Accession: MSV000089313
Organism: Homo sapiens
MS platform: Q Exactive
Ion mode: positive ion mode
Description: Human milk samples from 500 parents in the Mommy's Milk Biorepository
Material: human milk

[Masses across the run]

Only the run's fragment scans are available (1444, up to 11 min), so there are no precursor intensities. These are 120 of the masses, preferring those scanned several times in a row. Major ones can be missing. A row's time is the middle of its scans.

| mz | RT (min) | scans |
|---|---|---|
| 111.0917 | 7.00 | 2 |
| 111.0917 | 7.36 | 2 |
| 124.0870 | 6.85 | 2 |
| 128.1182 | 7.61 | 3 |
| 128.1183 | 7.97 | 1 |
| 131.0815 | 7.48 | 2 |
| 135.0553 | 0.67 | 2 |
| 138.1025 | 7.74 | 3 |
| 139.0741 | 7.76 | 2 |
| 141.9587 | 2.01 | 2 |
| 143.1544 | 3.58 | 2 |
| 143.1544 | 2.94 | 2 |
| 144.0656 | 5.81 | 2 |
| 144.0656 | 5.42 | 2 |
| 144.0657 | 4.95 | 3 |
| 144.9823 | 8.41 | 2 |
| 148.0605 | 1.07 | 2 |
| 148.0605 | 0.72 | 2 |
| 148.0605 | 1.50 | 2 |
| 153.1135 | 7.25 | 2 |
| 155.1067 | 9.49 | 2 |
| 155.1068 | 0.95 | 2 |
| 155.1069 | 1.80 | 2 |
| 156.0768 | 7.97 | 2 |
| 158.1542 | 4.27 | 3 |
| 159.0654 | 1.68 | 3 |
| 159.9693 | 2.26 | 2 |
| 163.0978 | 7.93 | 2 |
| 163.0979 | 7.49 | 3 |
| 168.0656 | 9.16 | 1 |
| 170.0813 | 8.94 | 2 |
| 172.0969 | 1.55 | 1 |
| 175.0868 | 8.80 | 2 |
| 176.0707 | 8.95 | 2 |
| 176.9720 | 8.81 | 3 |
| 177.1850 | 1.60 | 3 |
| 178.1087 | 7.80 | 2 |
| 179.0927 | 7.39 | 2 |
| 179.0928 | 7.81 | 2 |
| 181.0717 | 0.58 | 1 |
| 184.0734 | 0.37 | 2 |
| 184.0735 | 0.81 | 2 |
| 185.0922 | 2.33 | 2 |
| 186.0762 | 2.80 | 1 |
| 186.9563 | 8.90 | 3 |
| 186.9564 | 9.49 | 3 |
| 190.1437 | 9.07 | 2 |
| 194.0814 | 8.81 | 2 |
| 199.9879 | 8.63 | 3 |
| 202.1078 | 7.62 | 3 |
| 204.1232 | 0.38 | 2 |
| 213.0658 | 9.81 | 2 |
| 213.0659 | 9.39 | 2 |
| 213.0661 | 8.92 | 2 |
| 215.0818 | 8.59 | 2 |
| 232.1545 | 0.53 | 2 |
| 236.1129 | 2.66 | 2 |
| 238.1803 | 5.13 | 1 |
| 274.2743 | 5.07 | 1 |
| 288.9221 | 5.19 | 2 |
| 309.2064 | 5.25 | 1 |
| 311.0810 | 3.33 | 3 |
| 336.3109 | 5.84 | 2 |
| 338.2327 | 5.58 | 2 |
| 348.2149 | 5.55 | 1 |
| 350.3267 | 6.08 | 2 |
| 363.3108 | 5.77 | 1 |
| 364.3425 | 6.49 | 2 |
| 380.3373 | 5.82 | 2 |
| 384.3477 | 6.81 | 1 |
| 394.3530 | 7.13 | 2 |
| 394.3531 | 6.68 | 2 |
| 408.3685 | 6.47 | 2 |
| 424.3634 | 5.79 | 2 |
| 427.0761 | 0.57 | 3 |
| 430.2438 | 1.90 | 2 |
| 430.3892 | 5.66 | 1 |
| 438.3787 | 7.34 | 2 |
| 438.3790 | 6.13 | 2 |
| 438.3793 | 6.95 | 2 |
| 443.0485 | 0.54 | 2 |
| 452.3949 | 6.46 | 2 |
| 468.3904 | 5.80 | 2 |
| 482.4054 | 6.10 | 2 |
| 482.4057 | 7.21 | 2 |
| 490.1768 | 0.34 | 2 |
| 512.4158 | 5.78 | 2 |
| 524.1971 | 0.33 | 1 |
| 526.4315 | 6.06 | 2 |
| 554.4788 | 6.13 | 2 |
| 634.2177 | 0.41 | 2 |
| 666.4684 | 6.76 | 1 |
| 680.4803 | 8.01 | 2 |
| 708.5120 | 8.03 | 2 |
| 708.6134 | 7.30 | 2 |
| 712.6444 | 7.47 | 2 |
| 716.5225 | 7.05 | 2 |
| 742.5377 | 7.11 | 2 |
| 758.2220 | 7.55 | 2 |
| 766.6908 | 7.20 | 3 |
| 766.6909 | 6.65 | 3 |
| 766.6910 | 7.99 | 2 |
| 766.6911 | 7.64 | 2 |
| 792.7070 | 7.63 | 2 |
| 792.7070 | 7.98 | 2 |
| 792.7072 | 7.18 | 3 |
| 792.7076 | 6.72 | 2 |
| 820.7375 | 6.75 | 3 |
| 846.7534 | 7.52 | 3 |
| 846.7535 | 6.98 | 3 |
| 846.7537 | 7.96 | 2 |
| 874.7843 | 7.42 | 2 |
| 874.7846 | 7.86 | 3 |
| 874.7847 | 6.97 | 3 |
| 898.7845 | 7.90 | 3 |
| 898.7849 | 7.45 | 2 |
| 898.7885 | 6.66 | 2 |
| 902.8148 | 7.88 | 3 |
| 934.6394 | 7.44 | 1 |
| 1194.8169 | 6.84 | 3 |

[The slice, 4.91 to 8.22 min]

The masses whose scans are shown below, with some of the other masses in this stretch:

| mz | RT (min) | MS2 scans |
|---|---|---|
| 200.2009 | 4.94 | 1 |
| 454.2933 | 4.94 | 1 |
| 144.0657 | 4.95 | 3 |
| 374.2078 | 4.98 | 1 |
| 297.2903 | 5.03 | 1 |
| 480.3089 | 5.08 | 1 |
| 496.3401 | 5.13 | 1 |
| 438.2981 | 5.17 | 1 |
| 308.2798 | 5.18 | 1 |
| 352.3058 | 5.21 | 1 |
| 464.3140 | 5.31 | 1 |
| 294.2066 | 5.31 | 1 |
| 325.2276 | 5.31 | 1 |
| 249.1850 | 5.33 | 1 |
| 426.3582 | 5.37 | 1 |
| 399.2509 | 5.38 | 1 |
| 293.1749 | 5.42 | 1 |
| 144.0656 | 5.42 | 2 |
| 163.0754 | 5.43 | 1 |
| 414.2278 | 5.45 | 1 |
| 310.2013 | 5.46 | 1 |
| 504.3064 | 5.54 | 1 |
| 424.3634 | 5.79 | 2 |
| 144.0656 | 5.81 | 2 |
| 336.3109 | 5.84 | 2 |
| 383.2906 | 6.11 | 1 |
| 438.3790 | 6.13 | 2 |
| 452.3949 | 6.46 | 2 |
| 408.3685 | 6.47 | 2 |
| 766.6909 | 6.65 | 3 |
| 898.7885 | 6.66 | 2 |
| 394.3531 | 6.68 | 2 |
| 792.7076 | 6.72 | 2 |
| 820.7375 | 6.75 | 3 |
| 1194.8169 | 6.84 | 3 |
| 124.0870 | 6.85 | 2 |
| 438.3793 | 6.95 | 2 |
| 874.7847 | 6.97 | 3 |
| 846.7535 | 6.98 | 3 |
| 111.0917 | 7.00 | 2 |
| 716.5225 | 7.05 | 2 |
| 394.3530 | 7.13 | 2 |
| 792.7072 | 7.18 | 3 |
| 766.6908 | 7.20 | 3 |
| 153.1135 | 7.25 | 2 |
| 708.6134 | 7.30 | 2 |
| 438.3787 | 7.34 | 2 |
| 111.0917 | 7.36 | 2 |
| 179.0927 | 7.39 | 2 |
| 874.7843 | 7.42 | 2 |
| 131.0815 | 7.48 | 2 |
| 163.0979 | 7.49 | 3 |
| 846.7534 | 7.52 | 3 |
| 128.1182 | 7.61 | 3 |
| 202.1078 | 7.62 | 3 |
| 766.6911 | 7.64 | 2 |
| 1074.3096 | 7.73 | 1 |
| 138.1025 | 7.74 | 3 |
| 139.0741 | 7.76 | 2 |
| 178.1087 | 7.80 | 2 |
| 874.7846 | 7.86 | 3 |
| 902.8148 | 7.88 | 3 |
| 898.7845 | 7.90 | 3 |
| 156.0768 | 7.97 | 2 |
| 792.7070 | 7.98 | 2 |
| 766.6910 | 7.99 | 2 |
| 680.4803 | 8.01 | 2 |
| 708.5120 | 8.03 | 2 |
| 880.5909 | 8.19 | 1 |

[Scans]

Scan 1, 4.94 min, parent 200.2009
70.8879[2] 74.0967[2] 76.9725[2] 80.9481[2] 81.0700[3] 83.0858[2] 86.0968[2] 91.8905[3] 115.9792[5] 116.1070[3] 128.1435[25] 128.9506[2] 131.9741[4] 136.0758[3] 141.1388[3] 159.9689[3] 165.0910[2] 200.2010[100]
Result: The ion is C12H26NO+.
Fragment ions:
200.2010 = precursor
128.1435 = C8H18N+ (loss of C4H8O)
116.1070 = C6H14NO+ (loss of C6H12)
86.0968 = C5H12N+
83.0858 = C6H11+
81.0700 = C6H9+
74.0967 = C4H12N+

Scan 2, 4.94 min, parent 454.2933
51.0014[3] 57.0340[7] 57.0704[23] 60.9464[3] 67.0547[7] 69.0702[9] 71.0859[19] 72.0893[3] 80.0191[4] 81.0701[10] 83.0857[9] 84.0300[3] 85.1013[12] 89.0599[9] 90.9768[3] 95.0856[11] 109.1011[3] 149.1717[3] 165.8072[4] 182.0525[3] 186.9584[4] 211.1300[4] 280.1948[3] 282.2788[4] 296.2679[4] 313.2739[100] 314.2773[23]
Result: [M+H]+ of LPE 16:0, C21H44NO7P (rule-based lipid annotation). Branching and the place of the chain on the backbone are not determined.
Fragment ions:
313.2739 = C19H37O3+
95.0856 = C7H11+
89.0599 = C4H9O2+
85.1013 = C6H13+
83.0857 = C6H11+
81.0701 = C6H9+
71.0859 = C5H11+
69.0702 = C5H9+
67.0547 = C5H7+
57.0704 = C4H9+
57.0340 = C3H5O+

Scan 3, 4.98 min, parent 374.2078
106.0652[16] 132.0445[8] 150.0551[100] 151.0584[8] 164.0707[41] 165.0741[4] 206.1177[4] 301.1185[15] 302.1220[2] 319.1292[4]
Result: Likely formula C20H24N2O4 ([M+NH4]+, ion C20H28N3O4+).
Chance of each structure for C20H24N2O4 [M+NH4]+:
COC(=O)Nc1ccc(Cc2ccc(NC(=O)OC(C)(C)C)cc2)cc1 (in silico): 10%
CCCCOC(=O)Nc1ccc(Cc2ccc(NC(=O)OC)cc2)cc1: 5%
something else: 85%
Fragment ions:
301.1185 = C16H17N2O4+ (loss of C4H11N)
164.0707 = C9H10NO2+
150.0551 = C8H8NO2+
132.0445 = C8H6NO+
106.0652 = C7H8N+

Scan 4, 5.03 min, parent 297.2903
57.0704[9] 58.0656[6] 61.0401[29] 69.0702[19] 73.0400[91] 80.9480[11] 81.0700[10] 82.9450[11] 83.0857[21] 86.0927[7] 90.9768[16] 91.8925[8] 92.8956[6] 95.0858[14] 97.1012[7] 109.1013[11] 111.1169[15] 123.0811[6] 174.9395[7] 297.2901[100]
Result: Likely formula C18H36N2O ([M+H]+, ion C18H37N2O+).
Chance of each structure for C18H36N2O [M+H]+:
[(Z)-heptadec-8-enyl]urea, CCCCCCCCC=CCCCCCCCNC(N)=O: 27%
something else: 73%
Fragment ions:
297.2901 = precursor
123.0811 = C8H11O+
111.1169 = C8H15+
109.1013 = C8H13+
97.1012 = C7H13+
95.0858 = C7H11+
83.0857 = C6H11+
81.0700 = C6H9+
73.0400 = C2H5N2O+
69.0702 = C5H9+
58.0656 = C3H8N+
57.0704 = C4H9+

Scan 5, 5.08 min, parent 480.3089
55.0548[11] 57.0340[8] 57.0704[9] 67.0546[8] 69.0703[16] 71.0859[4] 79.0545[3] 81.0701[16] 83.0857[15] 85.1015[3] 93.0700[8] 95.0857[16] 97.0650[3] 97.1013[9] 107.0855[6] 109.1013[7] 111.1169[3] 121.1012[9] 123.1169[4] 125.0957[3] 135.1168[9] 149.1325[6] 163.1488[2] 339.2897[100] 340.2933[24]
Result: lysophosphatidylethanolamine; LPE 18:1; C23H46NO7P; [M+H]+. Double-bond position and branching are not determined.
Fragment ions:
339.2897 = C21H39O3+
149.1325 = C11H17+
135.1168 = C10H15+
121.1012 = C9H13+
109.1013 = C8H13+
107.0855 = C8H11+
97.1013 = C7H13+
95.0857 = C7H11+
93.0700 = C7H9+
83.0857 = C6H11+
81.0701 = C6H9+
71.0859 = C5H11+
69.0703 = C5H9+
67.0546 = C5H7+
57.0704 = C4H9+
57.0340 = C3H5O+
55.0548 = C4H7+

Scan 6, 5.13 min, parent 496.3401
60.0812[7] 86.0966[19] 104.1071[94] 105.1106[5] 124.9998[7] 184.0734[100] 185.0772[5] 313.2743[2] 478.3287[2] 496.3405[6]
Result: [M+H]+ of LPC 16:0, C24H50NO7P (rule-based lipid annotation).
Fragment ions:
496.3405 = precursor
184.0734 = C5H15NO4P+
124.9998 = C2H6O4P+
104.1071 = C5H14NO+
86.0966 = C5H12N+
60.0812 = C3H10N+

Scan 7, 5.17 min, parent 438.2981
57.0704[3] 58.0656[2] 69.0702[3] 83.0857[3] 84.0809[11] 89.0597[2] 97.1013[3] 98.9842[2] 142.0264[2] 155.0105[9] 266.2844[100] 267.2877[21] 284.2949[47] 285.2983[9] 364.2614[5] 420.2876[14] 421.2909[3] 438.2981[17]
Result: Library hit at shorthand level: LPE O-16:1 | C21H44NO6P | [M+H]+. Double-bond position and branching are not determined.
Fragment ions:
438.2981 = precursor
420.2876 = C21H43NO5P+ (loss of H2O)
364.2614 = C18H39NO4P+ (loss of C3H6O2)
284.2949 = C18H38NO+
266.2844 = C18H36N+
155.0105 = C3H8O5P+
142.0264 = C2H9NO4P+
98.9842 = H4O4P+
97.1013 = C7H13+
84.0809 = C5H10N+
83.0857 = C6H11+

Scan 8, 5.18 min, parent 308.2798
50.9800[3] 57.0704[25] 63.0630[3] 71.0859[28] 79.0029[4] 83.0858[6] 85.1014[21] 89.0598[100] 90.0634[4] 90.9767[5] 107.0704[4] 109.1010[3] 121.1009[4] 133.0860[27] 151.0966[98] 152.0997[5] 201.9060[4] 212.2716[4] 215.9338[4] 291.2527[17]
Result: Likely formula C16H34O4 ([M+NH4]+, ion C16H38NO4+). Class: Organooxygen compounds.
Chance of each structure for C16H34O4 [M+NH4]+:
2-[2-(2-decoxyethoxy)ethoxy]ethanol, CCCCCCCCCCOCCOCCOCCO: 49%
2-[2-[2-(8-methylnonoxy)ethoxy]ethoxy]ethanol, CC(C)CCCCCCCOCCOCCOCCO: 14%
2-[2-[2-(3-methylnonoxy)ethoxy]ethoxy]ethanol, CCCCCCC(C)CCOCCOCCOCCO: 6%
2-[2-[2-(7-methylnonoxy)ethoxy]ethoxy]ethanol, CCC(C)CCCCCCOCCOCCOCCO: 4%
something else: 27%
Fragment ions:
291.2527 = C16H35O4+ (loss of NH3)
151.0966 = C6H15O4+
121.1009 = C9H13+
107.0704 = C4H11O3+
85.1014 = C6H13+
83.0858 = C6H11+
71.0859 = C5H11+
57.0704 = C4H9+

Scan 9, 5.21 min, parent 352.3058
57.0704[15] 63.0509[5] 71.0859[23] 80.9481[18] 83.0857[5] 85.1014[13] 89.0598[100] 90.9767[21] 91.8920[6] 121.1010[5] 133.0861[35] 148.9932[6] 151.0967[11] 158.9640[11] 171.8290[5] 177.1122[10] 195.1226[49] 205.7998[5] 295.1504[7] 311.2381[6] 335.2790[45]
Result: Likely formula C18H38O5 ([M+NH4]+, ion C18H42NO5+).
Chance of each structure for C18H38O5 [M+NH4]+:
2-[2-[2-(2-decoxyethoxy)ethoxy]ethoxy]ethanol, CCCCCCCCCCOCCOCCOCCOCCO: 37%
2-[2-[2-[2-(8-methylnonoxy)ethoxy]ethoxy]ethoxy]ethanol, CC(C)CCCCCCCOCCOCCOCCOCCO: 5%
something else: 58%
Fragment ions:
335.2790 = C18H39O5+ (loss of NH3)
195.1226 = C8H19O5+
151.0967 = C6H15O4+
121.1010 = C9H13+
85.1014 = C6H13+
83.0857 = C6H11+
71.0859 = C5H11+
57.0704 = C4H9+

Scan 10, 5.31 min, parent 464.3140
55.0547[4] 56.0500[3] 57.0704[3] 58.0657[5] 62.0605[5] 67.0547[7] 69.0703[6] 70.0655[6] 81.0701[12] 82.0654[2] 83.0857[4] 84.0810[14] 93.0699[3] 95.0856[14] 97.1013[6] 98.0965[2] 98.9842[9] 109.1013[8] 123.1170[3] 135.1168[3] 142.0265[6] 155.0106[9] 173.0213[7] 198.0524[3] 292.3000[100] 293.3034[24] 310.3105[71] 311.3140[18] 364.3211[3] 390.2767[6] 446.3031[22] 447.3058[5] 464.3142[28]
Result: Likely formula C23H46NO6P ([M+H]+, ion C23H47NO6P+). Class: Glycerophospholipids.
Chance of each structure for C23H46NO6P [M+H]+:
CCCCCC=CCC=CCCCCCCCCNCCOP(=O)(O)OCC(O)CO (in silico): 13%
something else: 87%
Fragment ions:
464.3142 = precursor
446.3031 = C23H45NO5P+ (loss of H2O)
390.2767 = C20H41NO4P+ (loss of C3H6O2)
310.3105 = C20H40NO+
292.3000 = C20H38N+
173.0213 = C3H10O6P+
155.0106 = C3H8O5P+
142.0265 = C2H9NO4P+
109.1013 = C8H13+
98.9842 = H4O4P+
97.1013 = C7H13+
95.0856 = C7H11+
84.0810 = C5H10N+
83.0857 = C6H11+
81.0701 = C6H9+
70.0655 = C4H8N+
69.0703 = C5H9+
67.0547 = C5H7+
62.0605 = C2H8NO+
58.0657 = C3H8N+
55.0547 = C4H7+

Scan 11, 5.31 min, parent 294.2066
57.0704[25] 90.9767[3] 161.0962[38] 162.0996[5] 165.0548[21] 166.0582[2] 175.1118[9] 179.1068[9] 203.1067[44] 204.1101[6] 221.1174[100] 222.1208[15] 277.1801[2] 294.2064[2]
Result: The ion is C17H28NO3+. Class: Benzene and substituted derivatives.
Fragment ions:
294.2064 = precursor
221.1174 = C13H17O3+ (loss of C4H11N)
179.1068 = C11H15O2+
175.1118 = C12H15O+
165.0548 = C9H9O3+
161.0962 = C11H13O+
57.0704 = C4H9+

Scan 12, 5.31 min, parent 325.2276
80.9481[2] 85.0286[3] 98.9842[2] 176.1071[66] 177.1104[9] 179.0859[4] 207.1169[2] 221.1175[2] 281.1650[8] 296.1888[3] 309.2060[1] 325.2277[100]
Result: The ion is C21H29N2O+.
Fragment ions:
325.2277 = precursor
281.1650 = C18H21N2O+ (loss of C3H8)
179.0859 = C14H11+
176.1071 = C11H14NO+

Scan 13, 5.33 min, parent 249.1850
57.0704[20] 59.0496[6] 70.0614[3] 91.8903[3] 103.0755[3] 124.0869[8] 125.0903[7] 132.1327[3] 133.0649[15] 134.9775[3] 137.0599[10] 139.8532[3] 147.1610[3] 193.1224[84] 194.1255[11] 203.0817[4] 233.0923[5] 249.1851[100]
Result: Likely formula C16H24O2 ([M+H]+, ion C16H25O2+).
Chance of each structure for C16H24O2 [M+H]+:
3',5'-Bis(tert-butyl)-4'-hydroxyacetophenone, CC(=O)c1cc(C(C)(C)C)c(O)c(C(C)(C)C)c1: 42%
1-(3,5-dibutyl-4-hydroxyphenyl)ethanone, CCCCc1cc(C(C)=O)cc(CCCC)c1O: 3%
something else: 55%
Fragment ions:
249.1851 = precursor
193.1224 = C12H17O2+ (loss of C4H8)
137.0599 = C8H9O2+
133.0649 = C9H9O+
59.0496 = C3H7O+
57.0704 = C4H9+

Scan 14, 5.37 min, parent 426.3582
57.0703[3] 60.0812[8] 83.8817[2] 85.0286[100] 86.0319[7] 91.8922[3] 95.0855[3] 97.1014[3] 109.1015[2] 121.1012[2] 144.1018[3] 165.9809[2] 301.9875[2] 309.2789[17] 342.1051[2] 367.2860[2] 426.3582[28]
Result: Level 3: CAR 18:1 | C25H47NO4 | [M+H]+. Double-bond position and branching are not determined.
Fragment ions:
426.3582 = precursor
309.2789 = C20H37O2+
85.0286 = C4H5O2+
60.0812 = C3H10N+

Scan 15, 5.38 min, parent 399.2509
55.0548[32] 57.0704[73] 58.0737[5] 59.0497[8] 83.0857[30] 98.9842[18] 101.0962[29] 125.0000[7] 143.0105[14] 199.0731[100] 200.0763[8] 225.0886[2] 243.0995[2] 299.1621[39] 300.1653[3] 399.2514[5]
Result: [M+H]+ of C18H39O7P: Tri(butoxyethyl)phosphate, CCCCOCCOP(=O)(OCCOCCCC)OCCOCCCC.
Chance of each structure for C18H39O7P [M+H]+:
Tri(butoxyethyl)phosphate, CCCCOCCOP(=O)(OCCOCCCC)OCCOCCCC: 97%
something else: 3%
Fragment ions:
399.2514 = precursor
299.1621 = C12H28O6P+ (*OP(=O)(OCCOCCCC)OCCOCCCC)
199.0731 = C6H16O5P+
143.0105 = C2H8O5P+
125.0000 = C2H6O4P+
101.0962 = C6H13O+ (*CCOCCCC)
98.9842 = H4O4P+
83.0857 = C6H11+
59.0497 = C3H7O+
57.0704 = C4H9+ (*CCCC)
55.0548 = C4H7+

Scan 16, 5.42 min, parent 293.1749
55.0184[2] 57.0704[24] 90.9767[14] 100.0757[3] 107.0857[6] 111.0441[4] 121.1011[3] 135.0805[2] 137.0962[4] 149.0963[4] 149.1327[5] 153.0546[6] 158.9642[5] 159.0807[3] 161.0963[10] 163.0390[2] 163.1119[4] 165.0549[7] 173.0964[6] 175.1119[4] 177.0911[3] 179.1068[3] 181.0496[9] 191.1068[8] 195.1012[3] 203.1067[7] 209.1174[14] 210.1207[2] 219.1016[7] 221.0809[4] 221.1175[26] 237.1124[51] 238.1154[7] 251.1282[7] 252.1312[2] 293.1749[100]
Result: Likely formula C17H24O4 ([M+H]+, ion C17H25O4+).
Fragment ions:
293.1749 = precursor
251.1282 = C14H19O4+ (loss of C3H6)
237.1124 = C13H17O4+ (loss of C4H8)
221.1175 = C13H17O3+ (loss of C4H8O)
221.0809 = C12H13O4+ (loss of C5H12)
219.1016 = C13H15O3+ (loss of C4H10O)
209.1174 = C12H17O3+ (loss of C5H8O)
203.1067 = C13H15O2+ (loss of C4H10O2)
195.1012 = C11H15O3+ (loss of C6H10O)
191.1068 = C12H15O2+
181.0496 = C9H9O4+
179.1068 = C11H15O2+
177.0911 = C11H13O2+
175.1119 = C12H15O+
173.0964 = C12H13O+
165.0549 = C9H9O3+
163.1119 = C11H15O+
163.0390 = C9H7O3+
161.0963 = C11H13O+
159.0807 = C11H11O+
153.0546 = C8H9O3+
149.1327 = C11H17+
149.0963 = C10H13O+
137.0962 = C9H13O+
135.0805 = C9H11O+
121.1011 = C9H13+
111.0441 = C6H7O2+
107.0857 = C8H11+
57.0704 = C4H9+
55.0184 = C3H3O+

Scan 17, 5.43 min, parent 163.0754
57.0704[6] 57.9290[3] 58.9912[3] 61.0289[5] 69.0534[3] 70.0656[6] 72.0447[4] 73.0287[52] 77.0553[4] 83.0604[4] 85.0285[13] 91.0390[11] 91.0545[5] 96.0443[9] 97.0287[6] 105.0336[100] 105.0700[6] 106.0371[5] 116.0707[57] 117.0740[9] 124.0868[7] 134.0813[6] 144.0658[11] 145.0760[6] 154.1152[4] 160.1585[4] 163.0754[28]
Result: The ion is C10H11O2+. May be an in-source fragment.
Fragment ions:
163.0754 = precursor
105.0700 = C8H9+ (loss of C2H2O2)
105.0336 = C7H5O+ (loss of C3H6O)
97.0287 = C5H5O2+ (loss of C5H6)
91.0545 = C7H7+ (loss of C3H4O2)
85.0285 = C4H5O2+ (loss of C6H6)
73.0287 = C3H5O2+ (loss of C7H6)
61.0289 = C2H5O2+

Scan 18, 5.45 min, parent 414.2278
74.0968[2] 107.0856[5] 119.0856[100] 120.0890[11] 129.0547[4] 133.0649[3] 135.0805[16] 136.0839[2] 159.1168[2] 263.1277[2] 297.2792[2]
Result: The ion is C24H32NO5+.
Fragment ions:
135.0805 = C9H11O+
119.0856 = C9H11+
107.0856 = C8H11+

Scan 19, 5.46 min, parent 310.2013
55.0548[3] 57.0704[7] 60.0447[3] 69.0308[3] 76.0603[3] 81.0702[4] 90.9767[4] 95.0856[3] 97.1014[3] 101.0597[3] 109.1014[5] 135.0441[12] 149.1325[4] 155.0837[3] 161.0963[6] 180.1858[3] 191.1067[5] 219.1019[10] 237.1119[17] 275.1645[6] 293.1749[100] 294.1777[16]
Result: Appears at about the same time as scan 16, and the two masses fit one molecule, C17H24O4, as [M+H]+ there and [M+NH4]+ here. That would make the ion C17H28NO4+.
Fragment ions:
293.1749 = C17H25O4+ (loss of NH3)
275.1645 = C17H23O3+ (loss of H2O + NH3)
237.1119 = C13H17O4+ (loss of C4H11N)
191.1067 = C12H15O2+
161.0963 = C11H13O+
135.0441 = C8H7O2+
109.1014 = C8H13+
81.0702 = C6H9+
57.0704 = C4H9+

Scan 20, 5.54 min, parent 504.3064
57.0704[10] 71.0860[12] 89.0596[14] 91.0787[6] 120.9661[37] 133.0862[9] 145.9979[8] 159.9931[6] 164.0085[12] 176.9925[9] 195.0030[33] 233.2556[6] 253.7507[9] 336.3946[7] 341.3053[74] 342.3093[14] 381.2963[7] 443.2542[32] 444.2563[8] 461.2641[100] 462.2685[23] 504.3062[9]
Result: [M+Na]+ of LPE 18:0, C23H48NO7P.
Fragment ions:
504.3062 = precursor
461.2641 = C21H43NaO7P+ (loss of C2H5N)
443.2542 = C21H41NaO6P+ (loss of C2H7NO)
341.3053 = C21H41O3+
195.0030 = C3H9NaO6P+
176.9925 = C3H7NaO5P+
164.0085 = C2H8NNaO4P+
145.9979 = C2H6NNaO3P+
133.0862 = C6H13O3+
89.0596 = C4H9O2+
71.0860 = C5H11+
57.0704 = C4H9+

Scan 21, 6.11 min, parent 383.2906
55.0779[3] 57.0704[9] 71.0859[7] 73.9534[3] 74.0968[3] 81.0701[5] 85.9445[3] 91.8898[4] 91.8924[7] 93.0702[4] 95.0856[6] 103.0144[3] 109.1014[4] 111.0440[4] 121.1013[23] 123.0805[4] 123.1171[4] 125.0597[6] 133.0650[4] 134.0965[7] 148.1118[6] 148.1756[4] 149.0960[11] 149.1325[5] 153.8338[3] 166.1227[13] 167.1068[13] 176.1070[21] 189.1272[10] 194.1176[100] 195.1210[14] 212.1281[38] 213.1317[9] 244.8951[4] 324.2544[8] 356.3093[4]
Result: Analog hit: a known compound | CC(=O)OCCc1ccc(OCC(O)CNC(C)(C)C)cc1 | [M+NH4]+ | delta +56.0626 | +C4H8. Likely C21H35NO4, observed as [M+NH4]+. The formula is firmer than the structure.
Fragment ions:
324.2544 = C19H34NO3+ (loss of C2H5NO)
212.1281 = C11H18NO3+
194.1176 = C11H16NO2+
176.1070 = C11H14NO+
167.1068 = C10H15O2+
166.1227 = C10H16NO+
149.1325 = C11H17+
149.0960 = C10H13O+
148.1118 = C10H14N+
134.0965 = C9H12N+
125.0597 = C7H9O2+
123.1171 = C9H15+
121.1013 = C9H13+
111.0440 = C6H7O2+
95.0856 = C7H11+
93.0702 = C7H9+
81.0701 = C6H9+
57.0704 = C4H9+

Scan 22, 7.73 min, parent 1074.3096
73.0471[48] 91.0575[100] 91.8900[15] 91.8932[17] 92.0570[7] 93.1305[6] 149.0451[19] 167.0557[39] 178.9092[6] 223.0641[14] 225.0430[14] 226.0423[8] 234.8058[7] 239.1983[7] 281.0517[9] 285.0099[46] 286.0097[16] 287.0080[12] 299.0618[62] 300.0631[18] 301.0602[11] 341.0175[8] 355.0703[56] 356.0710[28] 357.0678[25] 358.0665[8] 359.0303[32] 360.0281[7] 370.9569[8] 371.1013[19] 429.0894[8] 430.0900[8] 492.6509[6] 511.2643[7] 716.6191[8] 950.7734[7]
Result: Likely siloxane background ion.

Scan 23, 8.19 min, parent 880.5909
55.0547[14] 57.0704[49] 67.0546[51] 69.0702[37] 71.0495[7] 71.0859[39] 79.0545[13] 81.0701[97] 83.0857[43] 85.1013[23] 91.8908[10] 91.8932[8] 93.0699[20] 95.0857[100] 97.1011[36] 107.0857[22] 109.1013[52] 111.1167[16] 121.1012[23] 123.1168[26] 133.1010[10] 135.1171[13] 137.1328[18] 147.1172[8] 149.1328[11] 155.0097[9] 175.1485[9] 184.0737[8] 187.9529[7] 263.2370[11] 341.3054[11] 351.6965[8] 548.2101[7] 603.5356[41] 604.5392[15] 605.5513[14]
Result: PI 36:2, C45H83O13P, [M+NH4]+; phosphatidylinositol by its class-specific fragments. Sum composition; the individual chains are not resolved.
Fragment ions:
605.5513 = C39H73O4+
603.5356 = C39H71O4+
341.3054 = C21H41O3+
263.2370 = C18H31O+
175.1485 = C13H19+
155.0097 = C3H8O5P+
149.1328 = C11H17+
147.1172 = C11H15+
137.1328 = C10H17+
135.1171 = C10H15+
133.1010 = C10H13+
123.1168 = C9H15+
121.1012 = C9H13+
111.1167 = C8H15+
109.1013 = C8H13+
107.0857 = C8H11+
97.1011 = C7H13+
95.0857 = C7H11+
93.0699 = C7H9+
85.1013 = C6H13+
83.0857 = C6H11+
81.0701 = C6H9+
79.0545 = C6H7+
71.0859 = C5H11+
71.0495 = C4H7O+
69.0702 = C5H9+
67.0546 = C5H7+
57.0704 = C4H9+
55.0547 = C4H7+

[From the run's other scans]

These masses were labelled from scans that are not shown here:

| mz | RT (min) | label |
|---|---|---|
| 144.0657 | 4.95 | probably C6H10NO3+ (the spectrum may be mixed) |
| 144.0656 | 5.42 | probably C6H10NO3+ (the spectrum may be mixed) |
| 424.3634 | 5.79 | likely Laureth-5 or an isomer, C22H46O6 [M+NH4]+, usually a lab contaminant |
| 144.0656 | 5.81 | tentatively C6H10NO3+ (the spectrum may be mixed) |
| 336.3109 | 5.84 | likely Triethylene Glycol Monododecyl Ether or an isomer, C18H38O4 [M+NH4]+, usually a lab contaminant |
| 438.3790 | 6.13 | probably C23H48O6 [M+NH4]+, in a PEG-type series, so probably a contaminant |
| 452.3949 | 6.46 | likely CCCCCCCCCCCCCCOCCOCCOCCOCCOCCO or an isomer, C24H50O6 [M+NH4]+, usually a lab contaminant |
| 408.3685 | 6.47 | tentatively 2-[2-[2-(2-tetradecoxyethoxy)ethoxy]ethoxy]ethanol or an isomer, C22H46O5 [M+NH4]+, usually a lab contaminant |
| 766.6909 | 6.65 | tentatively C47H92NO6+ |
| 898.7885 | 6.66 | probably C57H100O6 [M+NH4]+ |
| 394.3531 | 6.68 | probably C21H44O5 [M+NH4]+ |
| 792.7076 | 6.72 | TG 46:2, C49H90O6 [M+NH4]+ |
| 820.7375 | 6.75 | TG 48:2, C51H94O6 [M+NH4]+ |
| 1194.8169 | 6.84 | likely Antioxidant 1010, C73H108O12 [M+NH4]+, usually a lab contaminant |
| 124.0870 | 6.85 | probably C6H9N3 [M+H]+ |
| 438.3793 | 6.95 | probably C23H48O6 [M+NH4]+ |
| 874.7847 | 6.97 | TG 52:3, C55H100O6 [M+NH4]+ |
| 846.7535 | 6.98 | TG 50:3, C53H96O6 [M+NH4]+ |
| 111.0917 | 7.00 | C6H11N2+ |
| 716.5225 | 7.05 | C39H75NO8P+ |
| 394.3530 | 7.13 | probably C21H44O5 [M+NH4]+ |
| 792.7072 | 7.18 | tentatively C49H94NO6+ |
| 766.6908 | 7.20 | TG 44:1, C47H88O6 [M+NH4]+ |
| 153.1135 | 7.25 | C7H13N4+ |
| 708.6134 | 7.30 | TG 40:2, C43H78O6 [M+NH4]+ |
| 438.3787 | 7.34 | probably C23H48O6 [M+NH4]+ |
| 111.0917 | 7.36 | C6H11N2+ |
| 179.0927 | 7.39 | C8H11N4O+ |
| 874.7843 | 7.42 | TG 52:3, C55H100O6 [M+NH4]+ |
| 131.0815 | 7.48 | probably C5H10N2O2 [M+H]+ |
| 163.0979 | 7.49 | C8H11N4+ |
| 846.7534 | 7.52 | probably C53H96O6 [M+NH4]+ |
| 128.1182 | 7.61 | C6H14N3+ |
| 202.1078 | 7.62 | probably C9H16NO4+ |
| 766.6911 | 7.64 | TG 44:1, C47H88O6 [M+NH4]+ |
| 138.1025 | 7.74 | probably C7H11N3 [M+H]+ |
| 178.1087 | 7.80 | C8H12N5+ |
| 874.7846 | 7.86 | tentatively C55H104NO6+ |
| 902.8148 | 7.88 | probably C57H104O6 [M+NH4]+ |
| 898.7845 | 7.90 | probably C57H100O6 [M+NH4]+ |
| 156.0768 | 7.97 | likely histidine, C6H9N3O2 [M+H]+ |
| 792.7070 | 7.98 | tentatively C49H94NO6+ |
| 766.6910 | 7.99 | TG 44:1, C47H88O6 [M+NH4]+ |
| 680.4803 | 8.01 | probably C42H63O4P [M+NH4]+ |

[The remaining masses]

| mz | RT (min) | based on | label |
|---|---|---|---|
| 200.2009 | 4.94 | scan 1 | C12H26NO+ |
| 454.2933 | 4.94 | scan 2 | LPE 16:0, C21H44NO7P [M+H]+ |
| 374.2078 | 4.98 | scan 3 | probably C20H24N2O4 [M+NH4]+ |
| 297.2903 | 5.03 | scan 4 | probably C18H36N2O [M+H]+ |
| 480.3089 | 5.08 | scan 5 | LPE 18:1, C23H46NO7P [M+H]+ |
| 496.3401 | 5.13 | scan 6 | LPC 16:0, C24H50NO7P [M+H]+ |
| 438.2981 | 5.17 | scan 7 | putatively LPE O-16:1, C21H44NO6P [M+H]+ |
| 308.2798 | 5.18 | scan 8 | probably C16H34O4 [M+NH4]+ |
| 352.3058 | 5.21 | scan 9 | probably C18H38O5 [M+NH4]+ |
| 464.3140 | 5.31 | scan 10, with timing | probably C23H46NO6P [M+H]+, though it may just be [M+K]+ of the molecule that gives 426.3582 (CAR 18:1) |
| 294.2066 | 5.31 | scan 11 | C17H28NO3+ |
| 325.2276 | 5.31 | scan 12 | C21H29N2O+ |
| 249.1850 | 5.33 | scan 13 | probably C16H24O2 [M+H]+ |
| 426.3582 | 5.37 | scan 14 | CAR 18:1, C25H47NO4 [M+H]+ |
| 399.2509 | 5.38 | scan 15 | Tri(butoxyethyl)phosphate, C18H39O7P [M+H]+, usually a lab contaminant |
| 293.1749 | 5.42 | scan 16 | probably C17H24O4 [M+H]+ |
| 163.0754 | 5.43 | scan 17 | C10H11O2+ |
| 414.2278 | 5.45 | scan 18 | C24H32NO5+ |
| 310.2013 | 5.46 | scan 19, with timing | probably [M+NH4]+ of the molecule that gives 293.1749 (C17H24O4) |
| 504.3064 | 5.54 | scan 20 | LPE 18:0, C23H48NO7P [M+Na]+ |
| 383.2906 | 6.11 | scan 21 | probably C21H35NO4 [M+NH4]+ |
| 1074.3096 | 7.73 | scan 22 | probably a siloxane background ion |
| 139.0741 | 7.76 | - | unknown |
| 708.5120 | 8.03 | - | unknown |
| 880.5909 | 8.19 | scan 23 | PI 36:2, C45H83O13P [M+NH4]+ |

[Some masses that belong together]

- At 5.42 min, 2 masses probably come from one molecule, C17H24O4: 293.1749 [M+H]+ and 310.2013 [M+NH4]+.